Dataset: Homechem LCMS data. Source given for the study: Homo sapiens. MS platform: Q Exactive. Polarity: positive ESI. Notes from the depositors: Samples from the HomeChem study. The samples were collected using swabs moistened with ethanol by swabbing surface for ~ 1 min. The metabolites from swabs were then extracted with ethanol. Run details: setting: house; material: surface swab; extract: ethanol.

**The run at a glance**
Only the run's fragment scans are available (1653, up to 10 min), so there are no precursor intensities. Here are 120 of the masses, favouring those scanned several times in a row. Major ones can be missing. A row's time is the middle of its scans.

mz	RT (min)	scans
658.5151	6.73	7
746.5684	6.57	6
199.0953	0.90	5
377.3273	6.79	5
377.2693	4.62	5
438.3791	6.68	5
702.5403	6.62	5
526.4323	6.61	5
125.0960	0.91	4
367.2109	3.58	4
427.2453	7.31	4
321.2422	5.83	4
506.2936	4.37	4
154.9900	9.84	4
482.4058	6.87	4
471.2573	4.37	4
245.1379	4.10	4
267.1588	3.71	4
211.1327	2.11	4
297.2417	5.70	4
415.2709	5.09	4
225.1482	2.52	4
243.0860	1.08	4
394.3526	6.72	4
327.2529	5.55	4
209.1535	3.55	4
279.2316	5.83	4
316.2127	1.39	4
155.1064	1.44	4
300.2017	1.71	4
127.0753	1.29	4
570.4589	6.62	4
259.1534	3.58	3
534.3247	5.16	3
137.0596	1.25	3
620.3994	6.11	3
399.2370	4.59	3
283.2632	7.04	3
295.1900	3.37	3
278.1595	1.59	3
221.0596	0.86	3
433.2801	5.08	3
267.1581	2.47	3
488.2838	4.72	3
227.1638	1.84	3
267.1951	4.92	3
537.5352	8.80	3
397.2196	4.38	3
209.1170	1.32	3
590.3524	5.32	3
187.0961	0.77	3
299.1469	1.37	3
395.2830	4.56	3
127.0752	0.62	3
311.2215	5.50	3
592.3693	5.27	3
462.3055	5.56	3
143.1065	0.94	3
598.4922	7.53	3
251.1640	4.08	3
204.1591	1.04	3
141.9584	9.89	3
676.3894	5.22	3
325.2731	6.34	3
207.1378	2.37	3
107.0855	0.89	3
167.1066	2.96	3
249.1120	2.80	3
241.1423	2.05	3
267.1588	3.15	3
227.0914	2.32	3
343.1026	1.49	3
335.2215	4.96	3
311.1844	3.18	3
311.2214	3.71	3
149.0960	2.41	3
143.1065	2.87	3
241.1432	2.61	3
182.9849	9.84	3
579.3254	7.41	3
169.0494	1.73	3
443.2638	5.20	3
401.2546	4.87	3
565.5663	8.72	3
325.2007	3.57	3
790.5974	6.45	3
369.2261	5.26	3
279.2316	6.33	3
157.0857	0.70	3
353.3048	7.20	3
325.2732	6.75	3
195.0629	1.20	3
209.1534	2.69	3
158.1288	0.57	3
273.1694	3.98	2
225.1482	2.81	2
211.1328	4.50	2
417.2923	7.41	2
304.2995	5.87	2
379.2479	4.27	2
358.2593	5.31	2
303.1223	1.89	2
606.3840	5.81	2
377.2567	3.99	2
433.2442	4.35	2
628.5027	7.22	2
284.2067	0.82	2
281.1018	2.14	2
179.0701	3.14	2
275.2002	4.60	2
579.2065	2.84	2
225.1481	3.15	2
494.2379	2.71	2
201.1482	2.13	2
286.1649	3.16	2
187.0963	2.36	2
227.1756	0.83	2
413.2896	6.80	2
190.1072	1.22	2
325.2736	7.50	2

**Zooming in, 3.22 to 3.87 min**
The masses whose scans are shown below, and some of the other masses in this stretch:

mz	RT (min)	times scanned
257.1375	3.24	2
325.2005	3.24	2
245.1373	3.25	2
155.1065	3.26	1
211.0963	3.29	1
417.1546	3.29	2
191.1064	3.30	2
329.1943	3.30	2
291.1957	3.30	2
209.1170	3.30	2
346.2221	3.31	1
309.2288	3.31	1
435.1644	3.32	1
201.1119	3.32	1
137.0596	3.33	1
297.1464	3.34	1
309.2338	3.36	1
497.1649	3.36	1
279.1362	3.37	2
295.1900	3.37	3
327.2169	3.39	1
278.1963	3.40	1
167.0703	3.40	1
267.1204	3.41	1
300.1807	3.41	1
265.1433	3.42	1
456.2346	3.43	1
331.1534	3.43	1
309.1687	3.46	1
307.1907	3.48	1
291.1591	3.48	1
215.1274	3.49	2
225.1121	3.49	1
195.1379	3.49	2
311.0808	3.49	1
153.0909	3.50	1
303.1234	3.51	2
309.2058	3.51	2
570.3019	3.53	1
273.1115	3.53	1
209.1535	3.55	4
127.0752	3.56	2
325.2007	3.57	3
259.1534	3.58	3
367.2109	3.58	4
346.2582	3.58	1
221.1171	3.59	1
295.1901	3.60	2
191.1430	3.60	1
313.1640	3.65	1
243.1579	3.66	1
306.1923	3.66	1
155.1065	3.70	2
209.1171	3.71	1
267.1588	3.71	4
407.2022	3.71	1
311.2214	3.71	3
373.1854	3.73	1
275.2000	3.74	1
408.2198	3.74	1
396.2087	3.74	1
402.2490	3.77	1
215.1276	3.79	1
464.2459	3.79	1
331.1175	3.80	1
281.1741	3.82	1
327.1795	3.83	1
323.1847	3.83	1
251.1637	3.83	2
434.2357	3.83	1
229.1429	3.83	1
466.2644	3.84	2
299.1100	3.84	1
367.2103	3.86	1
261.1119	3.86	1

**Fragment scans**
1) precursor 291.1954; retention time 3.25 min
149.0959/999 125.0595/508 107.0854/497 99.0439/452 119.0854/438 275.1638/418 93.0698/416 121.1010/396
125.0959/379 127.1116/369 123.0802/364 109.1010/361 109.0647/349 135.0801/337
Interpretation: C18H27O3+; most likely C18H26O3 as [M+H]+. No structure assigned. (p = 0.71).
Fragment ions:
- 93.0698 C7H9+
- 99.0439 C5H7O2+
- 107.0854 C8H11+
- 109.0647 C7H9O+
- 109.1010 C8H13+
- 119.0854 C9H11+
- 125.0595 C7H9O2+
- 127.1116 C8H15O+
- 149.0959 C10H13O+
- 275.1638 C17H23O3+ (loss of CH4)

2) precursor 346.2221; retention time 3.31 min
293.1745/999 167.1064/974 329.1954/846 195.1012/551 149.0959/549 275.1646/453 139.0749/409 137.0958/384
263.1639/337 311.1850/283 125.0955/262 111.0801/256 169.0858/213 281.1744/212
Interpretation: Composition C17H32NO6+; not identified further. (p = 0.99).
Fragment ions:
- 111.0801 C7H11O+
- 137.0958 C9H13O+
- 139.0749 C8H11O2+
- 149.0959 C10H13O+
- 167.1064 C10H15O2+
- 169.0858 C9H13O3+
- 263.1639 C16H23O3+
- 275.1646 C17H23O3+
- 281.1744 C16H25O4+
- 293.1745 C17H25O4+ (loss of 2 H2O + NH3)
- 311.1850 C17H27O5+ (loss of H2O + NH3)
- 329.1954 C17H29O6+ (loss of NH3)

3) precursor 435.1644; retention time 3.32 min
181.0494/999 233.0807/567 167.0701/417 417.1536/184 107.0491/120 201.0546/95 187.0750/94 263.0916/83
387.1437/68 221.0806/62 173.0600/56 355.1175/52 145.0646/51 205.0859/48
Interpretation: C22H27O9+; most likely C22H26O9 as [M+H]+. No structure assigned. (p = 0.98). Class: Furanoid lignans.
Fragment ions:
- 107.0491 C7H7O+
- 145.0646 C10H9O+
- 167.0701 C9H11O3+
- 173.0600 C11H9O2+
- 181.0494 C9H9O4+
- 187.0750 C12H11O2+
- 201.0546 C12H9O3+
- 205.0859 C12H13O3+
- 221.0806 C12H13O4+
- 233.0807 C13H13O4+
- 263.0916 C14H15O5+
- 355.1175 C20H19O6+
- 387.1437 C21H23O7+ (loss of CH4O2)
- 417.1536 C22H25O8+ (loss of H2O)
Candidates for C22H26O9 [M+H]+, with the chance of each:
- Ciwujiatone, COc1cc(C(=O)C2COC(c3cc(OC)c(O)c(OC)c3)C2CO)cc(OC)c1O 0.45
- COc1cc(C2OCC3C2COC3(O)c2cc(OC)c(O)c(OC)c2)cc(OC)c1O (in silico) 0.03
- other 0.52

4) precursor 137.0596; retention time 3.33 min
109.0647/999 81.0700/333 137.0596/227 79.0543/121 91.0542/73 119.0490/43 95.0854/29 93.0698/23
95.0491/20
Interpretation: Composition C8H9O2+; not identified further. (p = 1.00).
Fragment ions:
- 79.0543 C6H7+ (loss of C2H2O2)
- 81.0700 C6H9+ (loss of C2O2)
- 91.0542 C7H7+ (loss of CH2O2)
- 109.0647 C7H9O+ (loss of CO)
- 119.0490 C8H7O+ (loss of H2O)
- 137.0596 C8H9O2+ (precursor)

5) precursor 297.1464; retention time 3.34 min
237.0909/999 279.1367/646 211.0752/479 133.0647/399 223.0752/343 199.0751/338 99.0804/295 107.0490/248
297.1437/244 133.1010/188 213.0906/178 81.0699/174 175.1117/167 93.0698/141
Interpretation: C19H21O3+; most likely C19H20O3 as [M+H]+. No structure assigned. (p = 0.98).
Fragment ions:
- 81.0699 C6H9+
- 93.0698 C7H9+
- 99.0804 C6H11O+
- 107.0490 C7H7O+
- 133.0647 C9H9O+
- 133.1010 C10H13+
- 175.1117 C12H15O+
- 199.0751 C13H11O2+ (loss of C6H10O)
- 211.0752 C14H11O2+ (loss of C5H10O)
- 213.0906 C14H13O2+ (loss of C5H8O)
- 223.0752 C15H11O2+ (loss of C4H10O)
- 237.0909 C16H13O2+ (loss of C3H8O)
- 279.1367 C19H19O2+ (loss of H2O)

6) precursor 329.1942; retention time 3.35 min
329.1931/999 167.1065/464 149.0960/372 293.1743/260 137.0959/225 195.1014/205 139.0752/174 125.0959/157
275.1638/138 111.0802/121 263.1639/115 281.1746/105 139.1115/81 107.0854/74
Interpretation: Mass differences fit 2 H2O to 293.1743, 3 H2O to 275.1638. Tentative formulas, best first: C17H29O6+ 0.83. Under C17H29O6+: fragments: 293.1743 C17H25O4+, 281.1746 C16H25O4+, 275.1638 C17H23O3+, 263.1639 C16H23O3+, 195.1014 C11H15O3+, 167.1065 C10H15O2+, 149.0960 C10H13O+, 139.1115 C9H15O+, 139.0752 C8H11O2+, 137.0959 C9H13O+, 111.0802 C7H11O+, 107.0854 C8H11+. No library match.

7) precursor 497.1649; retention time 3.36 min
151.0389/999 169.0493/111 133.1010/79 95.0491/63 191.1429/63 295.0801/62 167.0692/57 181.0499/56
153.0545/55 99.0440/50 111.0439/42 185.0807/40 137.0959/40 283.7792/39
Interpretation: Composition C23H29O12+; not identified further. (p = 1.00). Class: Tannins.
Fragment ions:
- 95.0491 C6H7O+
- 99.0440 C5H7O2+
- 111.0439 C6H7O2+
- 133.1010 C10H13+
- 137.0959 C9H13O+
- 151.0389 C8H7O3+
- 153.0545 C8H9O3+
- 167.0692 C9H11O3+
- 169.0493 C8H9O4+
- 181.0499 C9H9O4+
- 185.0807 C9H13O4+
- 191.1429 C13H19O+
- 295.0801 C14H15O7+

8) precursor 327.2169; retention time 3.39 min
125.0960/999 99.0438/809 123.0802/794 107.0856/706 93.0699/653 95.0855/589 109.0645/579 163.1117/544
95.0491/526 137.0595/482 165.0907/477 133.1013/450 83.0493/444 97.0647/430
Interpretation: C18H31O5+; most likely C18H30O5 as [M+H]+. No structure assigned. (p = 0.92).
Fragment ions:
- 83.0493 C5H7O+
- 93.0699 C7H9+
- 95.0491 C6H7O+
- 95.0855 C7H11+
- 97.0647 C6H9O+
- 99.0438 C5H7O2+
- 107.0856 C8H11+
- 109.0645 C7H9O+
- 133.1013 C10H13+
- 137.0595 C8H9O2+
- 163.1117 C11H15O+
- 165.0907 C10H13O2+

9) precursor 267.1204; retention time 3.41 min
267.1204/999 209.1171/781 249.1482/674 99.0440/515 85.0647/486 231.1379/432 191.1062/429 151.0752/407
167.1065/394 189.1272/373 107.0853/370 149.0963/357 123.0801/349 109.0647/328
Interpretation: C12H20NaO5+; most likely C12H20O5 as [M+Na]+. No structure assigned. (p = 0.86).
Fragment ions:
- 85.0647 C5H9O+
- 99.0440 C5H7O2+
- 107.0853 C8H11+
- 109.0647 C7H9O+
- 149.0963 C10H13O+
- 151.0752 C9H11O2+
- 167.1065 C10H15O2+
- 191.1062 C12H15O2+
- 209.1171 C12H17O3+
- 267.1204 C12H20NaO5+ (precursor)

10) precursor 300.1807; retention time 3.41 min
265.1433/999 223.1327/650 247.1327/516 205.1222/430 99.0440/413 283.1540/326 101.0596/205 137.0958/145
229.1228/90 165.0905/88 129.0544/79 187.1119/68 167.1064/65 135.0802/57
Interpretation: C15H26NO5+; most likely C15H22O5 as [M+NH4]+. No structure assigned. (p = 0.99).
Fragment ions:
- 99.0440 C5H7O2+
- 101.0596 C5H9O2+
- 129.0544 C6H9O3+
- 137.0958 C9H13O+
- 165.0905 C10H13O2+
- 167.1064 C10H15O2+
- 187.1119 C13H15O+
- 205.1222 C13H17O2+
- 223.1327 C13H19O3+ (loss of C2H7NO2)
- 229.1228 C15H17O2+
- 247.1327 C15H19O3+ (loss of 2 H2O + NH3)
- 265.1433 C15H21O4+ (loss of H2O + NH3)
- 283.1540 C15H23O5+ (loss of NH3)
Candidates for C15H22O5 [M+NH4]+, with the chance of each:
- 2,5,8,11,14-Pentadecanepentone, CC(=O)CCC(=O)CCC(=O)CCC(=O)CCC(C)=O 0.13
- other 0.87

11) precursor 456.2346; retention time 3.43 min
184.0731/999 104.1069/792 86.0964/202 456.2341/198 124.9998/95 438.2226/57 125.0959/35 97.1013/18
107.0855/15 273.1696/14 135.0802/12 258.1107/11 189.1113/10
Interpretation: C19H39NO9P+; most likely C19H38NO9P as [M+H]+. No structure assigned. (p = 0.91). Class: Glycerophospholipids.
Fragment ions:
- 86.0964 C5H12N+
- 104.1069 C5H14NO+
- 124.9998 C2H6O4P+
- 184.0731 C5H15NO4P+
- 438.2226 C19H37NO8P+ (loss of H2O)
- 456.2341 C19H39NO9P+ (precursor)
Candidates for C19H38NO9P [M+H]+, with the chance of each:
- CCOC(=O)CCCCCCCC(=O)OCC(O)COP(=O)([O-])OCC[N+](C)(C)C (in silico) 0.13
- other 0.87

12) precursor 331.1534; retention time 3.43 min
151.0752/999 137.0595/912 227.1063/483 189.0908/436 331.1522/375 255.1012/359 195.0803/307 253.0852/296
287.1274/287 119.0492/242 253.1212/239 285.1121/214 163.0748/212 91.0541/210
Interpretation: Composition C19H23O5+; not identified further. (p = 1.00).
Fragment ions:
- 91.0541 C7H7+
- 119.0492 C8H7O+
- 137.0595 C8H9O2+
- 151.0752 C9H11O2+
- 163.0748 C10H11O2+
- 189.0908 C12H13O2+
- 195.0803 C14H11O+
- 227.1063 C15H15O2+
- 253.0852 C16H13O3+
- 253.1212 C17H17O2+ (loss of C2H6O3)
- 255.1012 C16H15O3+ (loss of C3H8O2)
- 285.1121 C17H17O4+ (loss of C2H6O)
- 287.1274 C17H19O4+ (loss of C2H4O)
- 331.1522 C19H23O5+ (precursor)

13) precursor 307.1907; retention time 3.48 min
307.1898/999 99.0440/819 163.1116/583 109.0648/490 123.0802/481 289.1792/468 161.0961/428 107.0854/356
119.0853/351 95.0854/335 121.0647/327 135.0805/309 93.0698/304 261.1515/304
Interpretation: Composition C18H27O4+; not identified further. (p = 0.97).
Fragment ions:
- 93.0698 C7H9+
- 95.0854 C7H11+
- 99.0440 C5H7O2+
- 107.0854 C8H11+
- 109.0648 C7H9O+
- 119.0853 C9H11+
- 121.0647 C8H9O+
- 161.0961 C11H13O+
- 163.1116 C11H15O+
- 289.1792 C18H25O3+ (loss of H2O)
- 307.1898 C18H27O4+ (precursor)

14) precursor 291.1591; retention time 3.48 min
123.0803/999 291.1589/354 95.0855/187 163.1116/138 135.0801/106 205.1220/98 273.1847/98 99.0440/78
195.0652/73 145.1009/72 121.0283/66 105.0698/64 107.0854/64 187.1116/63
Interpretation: Composition C17H23O4+; not identified further. (p = 0.99).
Fragment ions:
- 95.0855 C7H11+
- 99.0440 C5H7O2+
- 105.0698 C8H9+
- 107.0854 C8H11+
- 121.0283 C7H5O2+
- 145.1009 C11H13+
- 163.1116 C11H15O+
- 187.1116 C13H15O+
- 195.0652 C10H11O4+ (loss of C7H12)
- 205.1220 C13H17O2+ (loss of C4H6O2)
- 291.1589 C17H23O4+ (precursor)

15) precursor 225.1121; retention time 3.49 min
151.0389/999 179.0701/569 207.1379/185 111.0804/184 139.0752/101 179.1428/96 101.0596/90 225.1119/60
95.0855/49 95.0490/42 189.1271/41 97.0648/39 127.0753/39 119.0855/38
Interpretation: C12H17O4+; most likely C12H16O4 as [M+H]+. No structure assigned. (p = 0.98).
Fragment ions:
- 95.0490 C6H7O+
- 95.0855 C7H11+
- 101.0596 C5H9O2+
- 111.0804 C7H11O+
- 139.0752 C8H11O2+ (loss of C4H6O2)
- 151.0389 C8H7O3+ (loss of C4H10O)
- 179.0701 C10H11O3+ (loss of C2H6O)
- 225.1119 C12H17O4+ (precursor)
Candidates for C12H16O4 [M+H]+, with the chance of each:
- 5-(diethoxymethyl)-1,3-benzodioxole, CCOC(OCC)c1ccc2c(c1)OCO2 0.19
- other 0.81

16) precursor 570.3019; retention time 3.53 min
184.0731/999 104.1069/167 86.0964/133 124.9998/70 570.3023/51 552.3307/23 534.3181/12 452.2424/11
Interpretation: Low-mass fragments fit 104.1069 C5H14NO+, 86.0964 C5H12N+. Possible markers: 104.1069 (choline). Tentative formulas, best first: C25H49NO11P+ 0.22. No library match.

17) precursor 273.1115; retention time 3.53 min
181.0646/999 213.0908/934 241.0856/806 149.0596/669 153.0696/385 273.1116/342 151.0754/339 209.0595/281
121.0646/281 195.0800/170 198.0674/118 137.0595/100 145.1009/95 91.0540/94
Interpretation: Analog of Rhapontigenin (COc1ccc(C=Cc2cc(O)cc(O)c2)cc1O); mass difference +14.0157, +CH2. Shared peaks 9, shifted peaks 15. Ion C16H17O4+, neutral C16H16O4. Probably one more CH2 (methylated form or homolog); the site is not known. The link is tentative.
Fragment ions:
- 91.0540 C7H7+
- 121.0646 C8H9O+
- 137.0595 C8H9O2+
- 145.1009 C11H13+
- 149.0596 C9H9O2+
- 151.0754 C9H11O2+
- 153.0696 C12H9+
- 181.0646 C13H9O+ (loss of C3H8O3)
- 195.0800 C14H11O+ (loss of C2H6O3)
- 198.0674 C13H10O2+•
- 209.0595 C14H9O2+
- 213.0908 C14H13O2+ (loss of C2H4O2)
- 241.0856 C15H13O3+ (loss of CH4O)
- 273.1116 C16H17O4+ (precursor)

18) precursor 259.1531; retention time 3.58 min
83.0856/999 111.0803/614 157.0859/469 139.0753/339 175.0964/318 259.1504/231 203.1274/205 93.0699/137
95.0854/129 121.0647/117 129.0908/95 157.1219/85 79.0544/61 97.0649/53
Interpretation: C13H23O5+; most likely C13H22O5 as [M+H]+. No structure assigned. (p = 0.95).
Fragment ions:
- 79.0544 C6H7+
- 83.0856 C6H11+
- 93.0699 C7H9+
- 95.0854 C7H11+
- 97.0649 C6H9O+
- 111.0803 C7H11O+
- 121.0647 C8H9O+
- 129.0908 C7H13O2+
- 139.0753 C8H11O2+
- 157.0859 C8H13O3+
- 157.1219 C9H17O2+
- 175.0964 C8H15O4+ (loss of C5H8O)
- 203.1274 C10H19O4+ (loss of C3H4O)

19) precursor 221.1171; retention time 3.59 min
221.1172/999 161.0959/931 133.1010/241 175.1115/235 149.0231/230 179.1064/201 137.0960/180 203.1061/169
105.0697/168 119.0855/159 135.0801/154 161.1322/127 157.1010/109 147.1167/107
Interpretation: Composition C13H17O3+; not identified further. (p = 1.00).
Fragment ions:
- 105.0697 C8H9+
- 119.0855 C9H11+
- 133.1010 C10H13+ (loss of C3H4O3)
- 137.0960 C9H13O+ (loss of C4H4O2)
- 147.1167 C11H15+ (loss of C2H2O3)
- 149.0231 C8H5O3+ (loss of C5H12)
- 157.1010 C12H13+ (loss of CH2O2 + H2O)
- 161.0959 C11H13O+ (loss of C2H4O2)
- 175.1115 C12H15O+ (loss of CH2O2)
- 179.1064 C11H15O2+ (loss of C2H2O)
- 203.1061 C13H15O2+ (loss of H2O)
- 221.1172 C13H17O3+ (precursor)

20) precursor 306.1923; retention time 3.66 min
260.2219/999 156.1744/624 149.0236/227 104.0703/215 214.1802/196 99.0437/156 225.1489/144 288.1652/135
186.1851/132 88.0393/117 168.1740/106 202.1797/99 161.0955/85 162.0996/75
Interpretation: Low-mass fragments fit 168.1740 C11H22N+, 156.1744 C10H22N+, 104.0703 C4H10NO2+, 88.0393 C3H6NO2+. Formula: undetermined. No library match.

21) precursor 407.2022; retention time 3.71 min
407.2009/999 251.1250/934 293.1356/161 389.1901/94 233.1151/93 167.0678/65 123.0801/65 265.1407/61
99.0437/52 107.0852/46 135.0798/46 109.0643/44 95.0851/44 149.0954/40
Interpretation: Tentative formulas, best first: C20H32NaO7+ 0.26. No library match.

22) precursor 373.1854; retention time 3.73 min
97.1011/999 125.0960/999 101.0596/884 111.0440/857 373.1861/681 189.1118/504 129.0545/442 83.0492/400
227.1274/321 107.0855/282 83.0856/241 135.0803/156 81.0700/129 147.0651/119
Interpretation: Ion formula probably C18H29O8+. Another ion of the same compound would help confirm this. (p = 0.81).
Fragment ions:
- 81.0700 C6H9+
- 83.0492 C5H7O+
- 83.0856 C6H11+
- 97.1011 C7H13+
- 101.0596 C5H9O2+
- 107.0855 C8H11+
- 111.0440 C6H7O2+
- 129.0545 C6H9O3+
- 147.0651 C6H11O4+
- 189.1118 C9H17O4+
- 227.1274 C12H19O4+
- 373.1861 C18H29O8+ (precursor)

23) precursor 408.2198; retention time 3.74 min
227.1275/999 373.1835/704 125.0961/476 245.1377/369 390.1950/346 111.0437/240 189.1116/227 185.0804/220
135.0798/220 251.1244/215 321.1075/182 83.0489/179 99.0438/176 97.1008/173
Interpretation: Ion formula probably C18H34NO9+.
Fragment ions:
- 83.0489 C5H7O+
- 97.1008 C7H13+
- 99.0438 C5H7O2+
- 111.0437 C6H7O2+
- 185.0804 C9H13O4+
- 189.1116 C9H17O4+
- 227.1275 C12H19O4+
- 245.1377 C12H21O5+

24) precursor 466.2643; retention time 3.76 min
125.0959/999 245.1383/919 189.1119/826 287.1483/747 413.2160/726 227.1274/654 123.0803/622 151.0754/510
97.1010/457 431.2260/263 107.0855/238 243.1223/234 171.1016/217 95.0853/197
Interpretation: Ion formula probably C21H40NO10+.
Fragment ions:
- 95.0853 C7H11+
- 97.1010 C7H13+
- 107.0855 C8H11+
- 151.0754 C9H11O2+
- 171.1016 C9H15O3+
- 189.1119 C9H17O4+
- 227.1274 C12H19O4+
- 243.1223 C12H19O5+
- 245.1383 C12H21O5+
- 287.1483 C14H23O6+
- 413.2160 C21H33O8+ (loss of 2 H2O + NH3)
- 431.2260 C21H35O9+ (loss of H2O + NH3)

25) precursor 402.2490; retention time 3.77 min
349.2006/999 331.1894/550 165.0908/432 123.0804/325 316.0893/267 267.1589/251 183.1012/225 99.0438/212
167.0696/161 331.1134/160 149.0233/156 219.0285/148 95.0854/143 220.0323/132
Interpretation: C20H36NO7+; most likely C20H32O7 as [M+NH4]+. No structure assigned. (p = 0.76).
Fragment ions:
- 95.0854 C7H11+
- 99.0438 C5H7O2+
- 149.0233 C8H5O3+
- 165.0908 C10H13O2+
- 167.0696 C9H11O3+
- 183.1012 C10H15O3+
- 267.1589 C15H23O4+
- 331.1894 C20H27O4+
- 349.2006 C20H29O5+ (loss of 2 H2O + NH3)

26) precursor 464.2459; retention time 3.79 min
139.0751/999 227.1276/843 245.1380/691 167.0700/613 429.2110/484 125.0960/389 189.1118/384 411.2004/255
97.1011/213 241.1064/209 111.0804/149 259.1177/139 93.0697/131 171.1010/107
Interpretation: Ion formula probably C21H38NO10+.
Fragment ions:
- 93.0697 C7H9+
- 97.1011 C7H13+
- 111.0804 C7H11O+
- 139.0751 C8H11O2+
- 167.0700 C9H11O3+
- 171.1010 C9H15O3+
- 189.1118 C9H17O4+
- 227.1276 C12H19O4+
- 241.1064 C12H17O5+
- 245.1380 C12H21O5+
- 259.1177 C12H19O6+
- 411.2004 C21H31O8+ (loss of 2 H2O + NH3)
- 429.2110 C21H33O9+ (loss of H2O + NH3)

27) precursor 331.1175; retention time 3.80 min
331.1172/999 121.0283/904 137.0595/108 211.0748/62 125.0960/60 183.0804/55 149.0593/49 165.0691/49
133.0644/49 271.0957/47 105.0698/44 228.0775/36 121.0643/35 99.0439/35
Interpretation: Composition C18H19O6+; not identified further. A better scan would help confirm this. (p = 0.91).
Fragment ions:
- 105.0698 C8H9+
- 121.0283 C7H5O2+
- 133.0644 C9H9O+
- 137.0595 C8H9O2+
- 149.0593 C9H9O2+
- 165.0691 C13H9+
- 183.0804 C13H11O+
- 211.0748 C14H11O2+
- 271.0957 C16H15O4+ (loss of C2H4O2)
- 331.1172 C18H19O6+ (precursor)

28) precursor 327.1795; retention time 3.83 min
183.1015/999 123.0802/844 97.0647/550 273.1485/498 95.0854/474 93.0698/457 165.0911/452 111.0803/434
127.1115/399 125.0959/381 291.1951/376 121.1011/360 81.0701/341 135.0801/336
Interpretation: C17H27O6+; most likely C17H26O6 as [M+H]+. No structure assigned. (p = 0.75).
Fragment ions:
- 81.0701 C6H9+
- 93.0698 C7H9+
- 95.0854 C7H11+
- 97.0647 C6H9O+
- 111.0803 C7H11O+
- 127.1115 C8H15O+
- 165.0911 C10H13O2+
- 183.1015 C10H15O3+
- 273.1485 C17H21O3+ (loss of 3 H2O)

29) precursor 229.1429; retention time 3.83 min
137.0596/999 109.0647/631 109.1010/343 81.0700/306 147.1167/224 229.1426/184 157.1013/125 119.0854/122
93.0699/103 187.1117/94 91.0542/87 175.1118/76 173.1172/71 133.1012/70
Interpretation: C12H21O4+; most likely C12H20O4 as [M+H]+. No structure assigned. (p = 0.92).
Fragment ions:
- 81.0700 C6H9+
- 91.0542 C7H7+
- 93.0699 C7H9+
- 109.0647 C7H9O+
- 109.1010 C8H13+
- 119.0854 C9H11+
- 133.1012 C10H13+
- 147.1167 C11H15+
- 157.1013 C12H13+
- 173.1172 C9H17O3+ (loss of C3H4O)
- 175.1118 C12H15O+ (loss of 3 H2O)
- 229.1426 C12H21O4+ (precursor)
Candidates for C12H20O4 [M+H]+, with the chance of each:
- diethyl oct-4-enedioate, CCOC(=O)CCC=CCCC(=O)OCC 0.23
- other 0.77

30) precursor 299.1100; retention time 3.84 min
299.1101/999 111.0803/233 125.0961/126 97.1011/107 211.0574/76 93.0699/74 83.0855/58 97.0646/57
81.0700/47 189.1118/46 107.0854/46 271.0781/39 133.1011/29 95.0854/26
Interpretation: [M+Na]+ of C12H20O7; best candidate, uncertain: Triethyl citrate, CCOC(=O)CC(O)(CC(=O)OCC)C(=O)OCC. (p = 0.51).
Fragment ions:
- 81.0700 C6H9+
- 83.0855 C6H11+
- 93.0699 C7H9+
- 95.0854 C7H11+
- 97.0646 C6H9O+
- 97.1011 C7H13+
- 107.0854 C8H11+
- 111.0803 C7H11O+
- 133.1011 C10H13+
- 189.1118 C9H17O4+
- 211.0574 C8H12NaO5+ (loss of C4H8O2)
- 271.0781 C10H16NaO7+ (loss of C2H4)
- 299.1101 C12H20NaO7+ (precursor)
Candidates for C12H20O7 [M+Na]+, with the chance of each:
- Triethyl citrate, CCOC(=O)CC(O)(CC(=O)OCC)C(=O)OCC 0.51
- CCOC(=O)C(O)C1CCC(C(O)C(=O)OCC)O1 0.04
- other 0.45

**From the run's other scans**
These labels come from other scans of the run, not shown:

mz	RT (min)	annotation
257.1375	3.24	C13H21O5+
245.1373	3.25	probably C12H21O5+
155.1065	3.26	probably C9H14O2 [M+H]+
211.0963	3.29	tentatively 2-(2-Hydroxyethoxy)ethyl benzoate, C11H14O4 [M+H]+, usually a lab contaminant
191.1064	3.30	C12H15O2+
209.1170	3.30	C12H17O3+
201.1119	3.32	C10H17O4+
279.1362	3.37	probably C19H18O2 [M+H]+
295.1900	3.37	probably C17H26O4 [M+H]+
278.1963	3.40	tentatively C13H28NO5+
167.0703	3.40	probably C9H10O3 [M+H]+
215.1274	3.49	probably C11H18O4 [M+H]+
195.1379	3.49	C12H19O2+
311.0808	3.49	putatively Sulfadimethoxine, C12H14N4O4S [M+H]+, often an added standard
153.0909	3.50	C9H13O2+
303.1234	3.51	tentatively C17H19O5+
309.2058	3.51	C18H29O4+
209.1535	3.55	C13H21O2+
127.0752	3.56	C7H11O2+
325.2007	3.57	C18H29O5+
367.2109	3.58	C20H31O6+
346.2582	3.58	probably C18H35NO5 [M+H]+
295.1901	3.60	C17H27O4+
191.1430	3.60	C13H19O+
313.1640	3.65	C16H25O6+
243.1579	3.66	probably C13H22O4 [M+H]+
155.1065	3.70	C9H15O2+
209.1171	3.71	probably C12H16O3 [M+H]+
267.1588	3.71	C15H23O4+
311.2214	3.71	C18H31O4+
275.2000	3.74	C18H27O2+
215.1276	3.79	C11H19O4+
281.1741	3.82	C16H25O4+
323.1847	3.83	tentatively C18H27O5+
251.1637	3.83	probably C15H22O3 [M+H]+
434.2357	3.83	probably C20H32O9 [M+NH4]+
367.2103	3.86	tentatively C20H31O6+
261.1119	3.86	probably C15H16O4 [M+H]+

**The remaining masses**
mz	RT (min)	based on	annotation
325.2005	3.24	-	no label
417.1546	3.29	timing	probably [M+H-H2O]+ of the molecule that gives 435.1644 (C22H26O9)
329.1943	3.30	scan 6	no label
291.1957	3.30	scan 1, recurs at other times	probably C18H26O3 [M+H]+ (perhaps background, or a peak's tail)
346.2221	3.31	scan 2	C17H32NO6+
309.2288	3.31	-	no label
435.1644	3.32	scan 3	probably C22H26O9 [M+H]+
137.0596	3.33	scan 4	C8H9O2+
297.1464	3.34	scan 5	probably C19H20O3 [M+H]+
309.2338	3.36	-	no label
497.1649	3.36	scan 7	C23H29O12+
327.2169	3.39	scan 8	probably C18H30O5 [M+H]+
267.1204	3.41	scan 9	probably C12H20O5 [M+Na]+
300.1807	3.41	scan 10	probably C15H22O5 [M+NH4]+
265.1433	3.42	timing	probably [M+H-H2O]+ of the molecule that gives 300.1807 (C15H22O5)
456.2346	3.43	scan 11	probably C19H38NO9P [M+H]+
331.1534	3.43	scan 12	C19H23O5+
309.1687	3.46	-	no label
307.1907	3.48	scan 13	C18H27O4+
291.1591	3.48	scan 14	C17H23O4+
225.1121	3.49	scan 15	probably C12H16O4 [M+H]+
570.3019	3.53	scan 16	no label
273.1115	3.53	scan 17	C16H17O4+
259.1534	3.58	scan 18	probably C13H22O5 [M+H]+
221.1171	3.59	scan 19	C13H17O3+
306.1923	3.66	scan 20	no label
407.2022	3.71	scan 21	no label
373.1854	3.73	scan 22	tentatively C18H29O8+
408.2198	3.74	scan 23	tentatively C18H34NO9+
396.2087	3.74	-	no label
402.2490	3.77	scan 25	probably C20H32O7 [M+NH4]+
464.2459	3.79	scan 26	tentatively C21H38NO10+
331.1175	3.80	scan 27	probably C18H19O6+
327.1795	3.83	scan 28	probably C17H26O6 [M+H]+
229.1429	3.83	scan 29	probably C12H20O4 [M+H]+
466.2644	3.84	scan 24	tentatively C21H40NO10+
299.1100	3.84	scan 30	tentatively Triethyl citrate, C12H20O7 [M+Na]+, usually a lab contaminant

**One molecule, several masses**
- At 3.32 min, 2 masses probably come from one molecule, C22H26O9: 435.1644 [M+H]+ and 417.1546 [M+H-H2O]+.
- At 3.41 min, 2 masses probably come from one molecule, C15H22O5: 300.1807 [M+NH4]+ and 265.1433 [M+H-H2O]+.